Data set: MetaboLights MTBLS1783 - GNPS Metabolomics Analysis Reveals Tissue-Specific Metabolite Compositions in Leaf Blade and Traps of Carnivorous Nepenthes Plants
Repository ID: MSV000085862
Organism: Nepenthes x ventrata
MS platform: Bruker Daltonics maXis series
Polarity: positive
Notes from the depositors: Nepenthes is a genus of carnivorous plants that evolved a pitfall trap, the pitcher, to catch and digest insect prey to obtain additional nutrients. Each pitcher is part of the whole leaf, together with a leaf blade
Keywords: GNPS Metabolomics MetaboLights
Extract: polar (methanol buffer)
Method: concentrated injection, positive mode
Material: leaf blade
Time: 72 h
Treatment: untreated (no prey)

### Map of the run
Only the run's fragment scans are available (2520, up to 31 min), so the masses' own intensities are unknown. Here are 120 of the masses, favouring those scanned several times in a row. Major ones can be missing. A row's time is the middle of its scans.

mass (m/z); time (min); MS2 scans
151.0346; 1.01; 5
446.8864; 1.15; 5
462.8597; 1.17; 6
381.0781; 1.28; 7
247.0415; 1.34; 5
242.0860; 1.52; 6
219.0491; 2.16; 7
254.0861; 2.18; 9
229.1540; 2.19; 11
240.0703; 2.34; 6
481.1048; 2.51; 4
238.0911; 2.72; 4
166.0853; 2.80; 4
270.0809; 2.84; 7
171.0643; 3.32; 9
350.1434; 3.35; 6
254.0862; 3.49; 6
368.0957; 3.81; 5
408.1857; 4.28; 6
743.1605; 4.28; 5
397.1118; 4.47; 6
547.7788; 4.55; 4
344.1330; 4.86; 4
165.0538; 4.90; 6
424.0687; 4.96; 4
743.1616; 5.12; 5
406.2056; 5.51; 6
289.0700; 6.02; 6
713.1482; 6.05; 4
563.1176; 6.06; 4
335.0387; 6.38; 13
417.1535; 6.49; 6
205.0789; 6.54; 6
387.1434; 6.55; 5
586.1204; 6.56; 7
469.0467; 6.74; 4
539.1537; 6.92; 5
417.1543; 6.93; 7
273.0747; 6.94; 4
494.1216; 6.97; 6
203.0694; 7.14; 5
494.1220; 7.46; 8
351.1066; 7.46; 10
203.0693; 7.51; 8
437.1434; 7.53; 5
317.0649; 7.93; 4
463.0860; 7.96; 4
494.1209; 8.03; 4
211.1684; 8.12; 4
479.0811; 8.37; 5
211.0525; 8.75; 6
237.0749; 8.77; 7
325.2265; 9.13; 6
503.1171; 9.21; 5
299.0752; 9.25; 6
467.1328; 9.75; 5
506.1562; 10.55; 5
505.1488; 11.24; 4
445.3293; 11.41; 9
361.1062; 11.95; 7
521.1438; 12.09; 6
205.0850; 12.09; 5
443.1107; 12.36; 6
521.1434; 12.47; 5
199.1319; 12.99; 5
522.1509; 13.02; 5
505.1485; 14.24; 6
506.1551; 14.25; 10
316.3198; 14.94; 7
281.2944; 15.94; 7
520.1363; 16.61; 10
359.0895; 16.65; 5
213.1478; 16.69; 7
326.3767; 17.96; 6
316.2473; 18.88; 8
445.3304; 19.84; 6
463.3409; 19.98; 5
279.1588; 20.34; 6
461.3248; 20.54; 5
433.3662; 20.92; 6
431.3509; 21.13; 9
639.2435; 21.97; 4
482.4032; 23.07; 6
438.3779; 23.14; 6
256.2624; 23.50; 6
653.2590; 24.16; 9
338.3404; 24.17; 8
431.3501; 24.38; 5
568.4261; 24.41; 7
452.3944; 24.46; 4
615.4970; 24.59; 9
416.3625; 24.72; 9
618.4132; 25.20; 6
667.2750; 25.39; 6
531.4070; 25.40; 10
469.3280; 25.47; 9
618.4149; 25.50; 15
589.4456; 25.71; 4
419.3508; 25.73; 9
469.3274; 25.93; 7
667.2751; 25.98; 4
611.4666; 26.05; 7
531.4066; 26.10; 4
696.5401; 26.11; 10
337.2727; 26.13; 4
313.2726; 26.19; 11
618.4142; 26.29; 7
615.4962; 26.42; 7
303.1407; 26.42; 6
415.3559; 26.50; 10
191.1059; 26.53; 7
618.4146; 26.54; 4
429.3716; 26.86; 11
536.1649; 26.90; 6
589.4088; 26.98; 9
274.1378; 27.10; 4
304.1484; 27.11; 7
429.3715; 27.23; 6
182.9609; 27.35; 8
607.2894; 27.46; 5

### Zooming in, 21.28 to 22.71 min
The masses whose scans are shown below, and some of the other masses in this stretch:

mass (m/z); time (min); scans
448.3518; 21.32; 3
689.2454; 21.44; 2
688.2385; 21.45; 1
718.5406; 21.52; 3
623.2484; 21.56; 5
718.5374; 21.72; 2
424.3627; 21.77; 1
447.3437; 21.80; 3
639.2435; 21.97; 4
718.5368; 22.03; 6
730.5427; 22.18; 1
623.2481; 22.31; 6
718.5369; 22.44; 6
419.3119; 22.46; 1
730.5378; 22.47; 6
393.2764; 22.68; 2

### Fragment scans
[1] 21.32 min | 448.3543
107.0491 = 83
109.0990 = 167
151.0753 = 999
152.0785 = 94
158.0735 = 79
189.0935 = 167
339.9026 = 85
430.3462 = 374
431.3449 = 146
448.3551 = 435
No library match. Ranked ion formulas (unconfirmed): C24H51NO4P+, score 0.23. Precursor loses H2O to 430.3462.

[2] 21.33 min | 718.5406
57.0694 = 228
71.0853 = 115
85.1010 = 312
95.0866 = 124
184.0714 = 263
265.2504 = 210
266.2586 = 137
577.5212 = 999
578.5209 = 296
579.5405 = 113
Tentative composition C39H77NO8P+.
Annotated peaks:
57.0694 = C4H9+
71.0853 = C5H11+
85.1010 = C6H13+
184.0714 = C5H15NO4P+
265.2504 = C18H33O+
577.5212 = C37H69O4+ (loss of C2H8NO4P)
578.5209 = C33H73NO4P+ (loss of C6H4O4)

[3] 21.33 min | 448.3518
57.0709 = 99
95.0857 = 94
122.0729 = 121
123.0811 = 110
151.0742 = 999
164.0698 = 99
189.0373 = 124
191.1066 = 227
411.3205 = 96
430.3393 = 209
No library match. Ranked ion formulas (unconfirmed): C26H46N3O3+, score 0.88. If right, neutral C26H45N3O3, [M+H]+. Assuming C26H46N3O3+: assigned product ions: 430.3393 C26H44N3O2+, 191.1066 C12H15O2+, 164.0698 C9H10NO2+, 151.0742 C9H11O2+, 123.0811 C8H11O+, 95.0857 C7H11+, 57.0709 C4H9+. Precursor loses H2O to 430.3393.

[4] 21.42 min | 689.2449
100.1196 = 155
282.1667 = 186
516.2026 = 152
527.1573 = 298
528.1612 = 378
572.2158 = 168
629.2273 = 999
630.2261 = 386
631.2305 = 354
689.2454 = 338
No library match. No confident formula. Precursor loses C2H4O2 to 629.2273.

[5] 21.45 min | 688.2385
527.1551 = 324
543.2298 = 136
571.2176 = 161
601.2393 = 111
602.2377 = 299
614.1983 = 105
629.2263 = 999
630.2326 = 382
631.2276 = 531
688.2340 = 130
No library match. Ranked ion formulas (unconfirmed): C25H42N3O19+, score 0.13. Precursor loses C3H2O3 to 602.2377.

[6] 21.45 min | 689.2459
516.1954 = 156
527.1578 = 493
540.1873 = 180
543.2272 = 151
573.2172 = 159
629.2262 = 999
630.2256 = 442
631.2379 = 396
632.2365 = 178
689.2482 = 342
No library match. No confident formula. Precursor loses C2H4O2 to 629.2262.

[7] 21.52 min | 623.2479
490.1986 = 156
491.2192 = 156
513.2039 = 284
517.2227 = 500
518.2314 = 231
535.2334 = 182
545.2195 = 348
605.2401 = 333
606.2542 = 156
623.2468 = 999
Composition C35H35N4O7+; not identified further.
Annotated peaks:
518.2314 = C34H32NO4+ (loss of CH3N3O3)
535.2334 = C32H31N4O4+ (loss of C3H4O3)
545.2195 = C33H29N4O4+ (loss of C2H6O3)
605.2401 = C35H33N4O6+ (loss of H2O)
623.2468 = precursor

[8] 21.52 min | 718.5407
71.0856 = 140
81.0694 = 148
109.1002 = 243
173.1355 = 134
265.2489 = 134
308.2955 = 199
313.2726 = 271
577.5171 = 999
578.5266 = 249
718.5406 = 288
Tentatively the lipid PE 34:1 (C39H76NO8P, [M+H]+).
Annotated peaks:
71.0856 = C5H11+
81.0694 = C6H9+
109.1002 = C8H13+
308.2955 = C20H38NO+
313.2726 = C19H37O3+
577.5171 = C37H69O4+ (loss of C2H8NO4P)
578.5266 = C33H73NO4P+ (loss of C6H4O4)
718.5406 = precursor

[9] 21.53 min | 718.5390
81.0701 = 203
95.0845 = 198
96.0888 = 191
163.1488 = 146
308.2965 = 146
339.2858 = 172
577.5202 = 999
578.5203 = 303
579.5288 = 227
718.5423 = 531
PE 34:1, C39H76NO8P, [M+H]+; phosphatidylethanolamine by its class-specific fragments.
Annotated peaks:
81.0701 = C6H9+
95.0845 = C7H11+
163.1488 = C12H19+
339.2858 = C21H39O3+
577.5202 = C37H69O4+ (loss of C2H8NO4P)
718.5423 = precursor

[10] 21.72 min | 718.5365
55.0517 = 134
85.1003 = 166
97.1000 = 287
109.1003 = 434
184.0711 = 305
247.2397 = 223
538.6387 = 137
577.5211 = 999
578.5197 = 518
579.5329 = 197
Composition C39H77NO8P+; not identified further.
Annotated peaks:
85.1003 = C6H13+
97.1000 = C7H13+
109.1003 = C8H13+
247.2397 = C18H31+
577.5211 = C37H69O4+ (loss of C2H8NO4P)
579.5329 = C37H71O4+ (loss of C2H6NO4P)

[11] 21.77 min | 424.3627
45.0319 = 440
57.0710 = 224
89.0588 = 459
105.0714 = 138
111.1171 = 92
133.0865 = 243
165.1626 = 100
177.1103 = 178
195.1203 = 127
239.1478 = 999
Tentatively Laureth-5, CCCCCCCCCCCCOCCOCCOCCOCCOCCO or a related isomer (C22H46O6, [M+NH4]+).
Annotated peaks:
111.1171 = C8H15+
165.1626 = C12H21+
239.1478 = C10H23O6+ (loss of C12H27N)

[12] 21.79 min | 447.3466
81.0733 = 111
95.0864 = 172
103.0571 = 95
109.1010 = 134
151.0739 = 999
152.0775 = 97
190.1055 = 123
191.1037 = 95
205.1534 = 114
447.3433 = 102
Tentative composition C28H47O4+.
Annotated peaks:
95.0864 = C7H11+
109.1010 = C8H13+
151.0739 = C9H11O2+
447.3433 = precursor
Chance of each structure for C28H46O4 [M+H]+:
13'-Carboxy-gamma-tocopherol, Cc1c(O)cc2c(c1C)OC(C)(CCCC(C)CCCC(C)CCCC(C)C(=O)O)CC2 28%
something else 72%

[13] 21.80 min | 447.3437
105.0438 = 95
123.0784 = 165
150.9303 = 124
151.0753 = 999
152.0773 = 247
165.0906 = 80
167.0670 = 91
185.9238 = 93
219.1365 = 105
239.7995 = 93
Tentative composition C28H47O4+.
Annotated peaks:
151.0753 = C9H11O2+
165.0906 = C10H13O2+
219.1365 = C14H19O2+
Chance of each structure for C28H46O4 [M+H]+:
13'-Carboxy-gamma-tocopherol, Cc1c(O)cc2c(c1C)OC(C)(CCCC(C)CCCC(C)CCCC(C)C(=O)O)CC2 20%
COc1cc(C)c2c(c1)CCC(C)(CCCC(C)CCCC(C)CCCC(C)C(=O)O)O2 8%
something else 72%

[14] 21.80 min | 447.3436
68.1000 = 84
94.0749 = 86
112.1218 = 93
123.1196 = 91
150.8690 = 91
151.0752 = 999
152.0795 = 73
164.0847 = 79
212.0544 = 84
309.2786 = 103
Tentative composition C28H47O4+.
Annotated peaks:
151.0752 = C9H11O2+
309.2786 = C20H37O2+ (loss of C8H10O2)
Chance of each structure for C28H46O4 [M+H]+:
13'-Carboxy-gamma-tocopherol, Cc1c(O)cc2c(c1C)OC(C)(CCCC(C)CCCC(C)CCCC(C)C(=O)O)CC2 17%
something else 83%

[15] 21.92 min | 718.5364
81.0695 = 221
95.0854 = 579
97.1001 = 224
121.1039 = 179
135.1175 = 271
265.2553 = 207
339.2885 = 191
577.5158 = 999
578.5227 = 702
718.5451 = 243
[M+H]+ of PE 34:1, C39H76NO8P (rule-based lipid annotation).
Annotated peaks:
81.0695 = C6H9+
95.0854 = C7H11+
97.1001 = C7H13+
135.1175 = C10H15+
339.2885 = C21H39O3+
577.5158 = C37H69O4+ (loss of C2H8NO4P)
578.5227 = C33H73NO4P+ (loss of C6H4O4)

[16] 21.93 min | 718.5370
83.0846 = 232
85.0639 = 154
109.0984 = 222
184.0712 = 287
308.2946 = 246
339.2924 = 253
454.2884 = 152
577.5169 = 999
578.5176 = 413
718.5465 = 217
Composition C39H77NO8P+; not identified further.
Annotated peaks:
83.0846 = C6H11+
85.0639 = C5H9O+
308.2946 = C20H38NO+
339.2924 = C24H37N+•
454.2884 = C21H45NO7P+
577.5169 = C37H69O4+ (loss of C2H8NO4P)

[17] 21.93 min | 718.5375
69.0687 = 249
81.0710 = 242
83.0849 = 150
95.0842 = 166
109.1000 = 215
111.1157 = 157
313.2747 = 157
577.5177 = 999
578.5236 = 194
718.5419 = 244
Composition C39H77NO8P+; not identified further.
Annotated peaks:
69.0687 = C5H9+
83.0849 = C6H11+
95.0842 = C7H11+
109.1000 = C8H13+
111.1157 = C8H15+
313.2747 = C19H37O3+
577.5177 = C37H69O4+ (loss of C2H8NO4P)
718.5419 = precursor

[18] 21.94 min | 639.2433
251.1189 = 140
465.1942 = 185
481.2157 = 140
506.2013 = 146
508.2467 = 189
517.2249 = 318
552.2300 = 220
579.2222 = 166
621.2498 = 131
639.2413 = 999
Tentative composition C35H35N4O8+. A better scan would help confirm this.
Annotated peaks:
251.1189 = C16H15N2O+
506.2013 = C28H30N2O7+•
508.2467 = C33H34NO4+ (loss of C2HN3O4)
579.2222 = C33H31N4O6+ (loss of C2H4O2)
639.2413 = precursor

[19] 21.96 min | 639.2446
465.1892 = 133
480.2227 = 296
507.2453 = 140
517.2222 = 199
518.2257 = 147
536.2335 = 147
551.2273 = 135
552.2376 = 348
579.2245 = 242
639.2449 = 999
Tentative composition C35H35N4O8+. A better scan would help confirm this.
Annotated peaks:
518.2257 = C29H32N3O6+ (loss of C6H3NO2)
551.2273 = C32H31N4O5+ (loss of C3H4O3)
552.2376 = C34H34NO6+ (loss of CHN3O2)
579.2245 = C33H31N4O6+ (loss of C2H4O2)
639.2449 = precursor

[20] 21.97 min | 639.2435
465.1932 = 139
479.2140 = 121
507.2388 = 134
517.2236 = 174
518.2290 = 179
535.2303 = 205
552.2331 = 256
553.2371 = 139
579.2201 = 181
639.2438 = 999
Tentative composition C35H35N4O8+. A better scan would help confirm this.
Annotated peaks:
579.2201 = C33H31N4O6+ (loss of C2H4O2)
639.2438 = precursor

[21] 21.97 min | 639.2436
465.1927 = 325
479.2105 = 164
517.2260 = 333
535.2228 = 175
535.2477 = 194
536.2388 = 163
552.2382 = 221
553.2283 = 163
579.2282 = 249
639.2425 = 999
Tentative composition C35H35N4O8+. A better scan would help confirm this.
Annotated peaks:
535.2228 = C33H31N2O5+ (loss of C2H4N2O3)
535.2477 = C33H33N3O4+•
552.2382 = C34H34NO6+ (loss of CHN3O2)
639.2425 = precursor

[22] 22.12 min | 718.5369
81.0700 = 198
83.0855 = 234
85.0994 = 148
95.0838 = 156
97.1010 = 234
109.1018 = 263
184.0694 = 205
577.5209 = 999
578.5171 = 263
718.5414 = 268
Composition C39H77NO8P+; not identified further.
Annotated peaks:
81.0700 = C6H9+
83.0855 = C6H11+
97.1010 = C7H13+
109.1018 = C8H13+
577.5209 = C37H69O4+ (loss of C2H8NO4P)
718.5414 = precursor

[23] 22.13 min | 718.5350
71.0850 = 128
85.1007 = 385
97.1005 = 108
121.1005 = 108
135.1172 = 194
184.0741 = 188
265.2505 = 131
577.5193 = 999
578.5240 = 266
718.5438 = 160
Composition C39H77NO8P+; not identified further.
Annotated peaks:
71.0850 = C5H11+
85.1007 = C6H13+
97.1005 = C7H13+
121.1005 = C9H13+
135.1172 = C10H15+
265.2505 = C18H33O+
577.5193 = C37H69O4+ (loss of C2H8NO4P)
718.5438 = precursor

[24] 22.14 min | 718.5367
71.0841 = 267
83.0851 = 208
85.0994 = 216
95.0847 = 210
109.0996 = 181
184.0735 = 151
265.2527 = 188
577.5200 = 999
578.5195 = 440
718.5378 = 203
Composition C39H77NO8P+; not identified further.
Annotated peaks:
71.0841 = C5H11+
83.0851 = C6H11+
95.0847 = C7H11+
184.0735 = C5H15NO4P+
265.2527 = C18H33O+
577.5200 = C37H69O4+ (loss of C2H8NO4P)
718.5378 = precursor

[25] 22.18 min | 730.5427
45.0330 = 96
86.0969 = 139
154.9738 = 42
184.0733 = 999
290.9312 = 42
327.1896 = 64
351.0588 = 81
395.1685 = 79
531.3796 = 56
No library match. No confident formula. By mass alone: 86.0969 C5H12N+, 45.0330 C2H5O+.

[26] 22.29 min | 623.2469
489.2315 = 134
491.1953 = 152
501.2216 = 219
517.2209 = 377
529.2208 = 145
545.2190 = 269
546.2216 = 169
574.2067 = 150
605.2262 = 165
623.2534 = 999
Tentative composition C35H35N4O7+.
Annotated peaks:
491.1953 = C31H27N2O4+ (loss of C4H8N2O3)
501.2216 = C29H31N3O5+•
545.2190 = C33H29N4O4+ (loss of C2H6O3)
623.2534 = precursor

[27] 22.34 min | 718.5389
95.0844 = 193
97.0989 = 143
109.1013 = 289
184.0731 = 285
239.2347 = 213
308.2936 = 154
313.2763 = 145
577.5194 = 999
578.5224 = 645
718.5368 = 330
Composition C39H77NO8P+; not identified further. Likely class: Glycerophospholipids.
Annotated peaks:
95.0844 = C7H11+
109.1013 = C8H13+
184.0731 = C5H15NO4P+
239.2347 = C16H31O+
308.2936 = C20H38NO+
313.2763 = C22H35N+•
577.5194 = C37H69O4+ (loss of C2H8NO4P)
578.5224 = C33H73NO4P+ (loss of C6H4O4)
718.5368 = precursor

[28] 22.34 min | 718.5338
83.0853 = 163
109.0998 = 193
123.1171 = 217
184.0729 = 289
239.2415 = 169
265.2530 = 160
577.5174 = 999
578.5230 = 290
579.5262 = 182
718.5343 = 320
Composition C39H77NO8P+; not identified further. Likely class: Glycerophospholipids.
Annotated peaks:
83.0853 = C6H11+
109.0998 = C8H13+
123.1171 = C9H15+
184.0729 = C5H15NO4P+
265.2530 = C18H33O+
577.5174 = C37H69O4+ (loss of C2H8NO4P)
718.5343 = precursor

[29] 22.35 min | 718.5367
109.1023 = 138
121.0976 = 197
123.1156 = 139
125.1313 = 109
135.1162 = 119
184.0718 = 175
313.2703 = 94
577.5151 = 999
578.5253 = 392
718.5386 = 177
Composition C39H77NO8P+; not identified further.
Annotated peaks:
123.1156 = C9H15+
125.1313 = C9H17+
135.1162 = C10H15+
184.0718 = C5H15NO4P+
577.5151 = C37H69O4+ (loss of C2H8NO4P)
578.5253 = C33H73NO4P+ (loss of C6H4O4)
718.5386 = precursor

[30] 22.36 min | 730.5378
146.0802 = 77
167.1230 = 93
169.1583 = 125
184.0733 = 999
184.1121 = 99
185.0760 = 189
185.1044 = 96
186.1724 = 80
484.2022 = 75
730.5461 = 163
Fragments are those of a phosphatidylcholine. Mass fits PC 32:2, C40H76NO8P, as [M+H]+.
Annotated peaks:
146.0802 = C6H12NO3+
169.1583 = C11H21O+
184.0733 = C5H15NO4P+
184.1121 = C13H14N+

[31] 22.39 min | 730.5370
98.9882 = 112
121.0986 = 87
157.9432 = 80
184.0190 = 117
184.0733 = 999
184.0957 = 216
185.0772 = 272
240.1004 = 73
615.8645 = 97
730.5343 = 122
phosphatidylcholine; PC 32:2; C40H76NO8P; [M+H]+.
Annotated peaks:
184.0733 = C5H15NO4P+
184.0957 = C9H14NO3+
730.5343 = precursor

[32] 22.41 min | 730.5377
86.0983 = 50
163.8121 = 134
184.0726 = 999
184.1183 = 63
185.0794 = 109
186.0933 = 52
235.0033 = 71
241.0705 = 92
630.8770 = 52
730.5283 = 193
Lipid: PC 32:2 (C40H76NO8P, [M+H]+).
Annotated peaks:
184.0726 = C5H15NO4P+
185.0794 = C9H13O4+
730.5283 = precursor

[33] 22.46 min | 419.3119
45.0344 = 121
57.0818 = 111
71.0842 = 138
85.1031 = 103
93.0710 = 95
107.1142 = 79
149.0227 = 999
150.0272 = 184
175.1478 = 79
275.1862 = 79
Likely formula C26H42O4 ([M+H]+, ion C26H43O4+). Likely class: Benzene and substituted derivatives.
Annotated peaks:
45.0344 = C2H5O+
71.0842 = C5H11+
149.0227 = C8H5O3+
175.1478 = C13H19+

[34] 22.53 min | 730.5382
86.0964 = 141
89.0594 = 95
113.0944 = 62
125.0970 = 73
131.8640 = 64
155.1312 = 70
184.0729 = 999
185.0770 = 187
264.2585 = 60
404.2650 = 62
Lipid: PC 32:2 (C40H76NO8P, [M+H]+).
Annotated peaks:
86.0964 = C5H12N+
184.0729 = C5H15NO4P+

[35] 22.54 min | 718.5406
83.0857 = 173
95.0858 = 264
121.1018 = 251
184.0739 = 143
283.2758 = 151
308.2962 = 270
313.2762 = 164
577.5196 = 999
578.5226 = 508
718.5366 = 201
Tentative composition C39H77NO8P+.
Annotated peaks:
83.0857 = C6H11+
95.0858 = C7H11+
121.1018 = C9H13+
308.2962 = C20H38NO+
313.2762 = C22H35N+•
577.5196 = C37H69O4+ (loss of C2H8NO4P)
578.5226 = C33H73NO4P+ (loss of C6H4O4)
718.5366 = precursor

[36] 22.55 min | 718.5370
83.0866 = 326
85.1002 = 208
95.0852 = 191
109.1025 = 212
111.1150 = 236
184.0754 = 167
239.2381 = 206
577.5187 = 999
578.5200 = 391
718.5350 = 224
Composition C39H77NO8P+; not identified further.
Annotated peaks:
83.0866 = C6H11+
85.1002 = C6H13+
95.0852 = C7H11+
184.0754 = C12H10NO+
239.2381 = C16H31O+
577.5187 = C37H69O4+ (loss of C2H8NO4P)
718.5350 = precursor

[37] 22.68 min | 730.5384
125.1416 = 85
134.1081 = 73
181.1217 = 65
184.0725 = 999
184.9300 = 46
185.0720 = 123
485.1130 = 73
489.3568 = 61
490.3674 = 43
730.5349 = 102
Level 3: PC 32:2 | C40H76NO8P | [M+H]+. Sum composition; the individual chains are not resolved.
Annotated peaks:
181.1217 = C11H17O2+
184.0725 = C5H15NO4P+
490.3674 = C26H53NO5P+
730.5349 = precursor

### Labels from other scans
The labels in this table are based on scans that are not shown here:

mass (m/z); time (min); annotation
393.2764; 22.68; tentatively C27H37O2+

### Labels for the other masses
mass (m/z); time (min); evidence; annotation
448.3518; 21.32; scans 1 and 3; not assigned
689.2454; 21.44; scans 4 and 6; not assigned
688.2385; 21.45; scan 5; not assigned
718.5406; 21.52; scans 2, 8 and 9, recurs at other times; PE 34:1, C39H76NO8P [M+H]+ (perhaps background, or a peak's tail)
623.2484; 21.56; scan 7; C35H35N4O7+
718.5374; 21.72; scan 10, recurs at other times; C39H77NO8P+ (perhaps background, or a peak's tail)
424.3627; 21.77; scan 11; tentatively Laureth-5 or an isomer, C22H46O6 [M+NH4]+, usually a lab contaminant
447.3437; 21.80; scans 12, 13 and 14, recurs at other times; tentatively C28H47O4+ (perhaps background, or a peak's tail)
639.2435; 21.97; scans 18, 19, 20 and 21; tentatively C35H35N4O8+
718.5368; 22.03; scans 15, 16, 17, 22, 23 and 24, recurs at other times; PE 34:1, C39H76NO8P [M+H]+ (perhaps background, or a peak's tail)
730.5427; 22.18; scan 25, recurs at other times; not assigned (perhaps background, or a peak's tail)
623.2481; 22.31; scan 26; tentatively C35H35N4O7+
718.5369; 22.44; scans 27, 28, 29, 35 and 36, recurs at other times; C39H77NO8P+ (perhaps background, or a peak's tail)
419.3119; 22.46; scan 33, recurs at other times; probably C26H42O4 [M+H]+ (perhaps background, or a peak's tail)
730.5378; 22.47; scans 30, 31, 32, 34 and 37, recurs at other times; PC 32:2, C40H76NO8P [M+H]+ (perhaps background, or a peak's tail)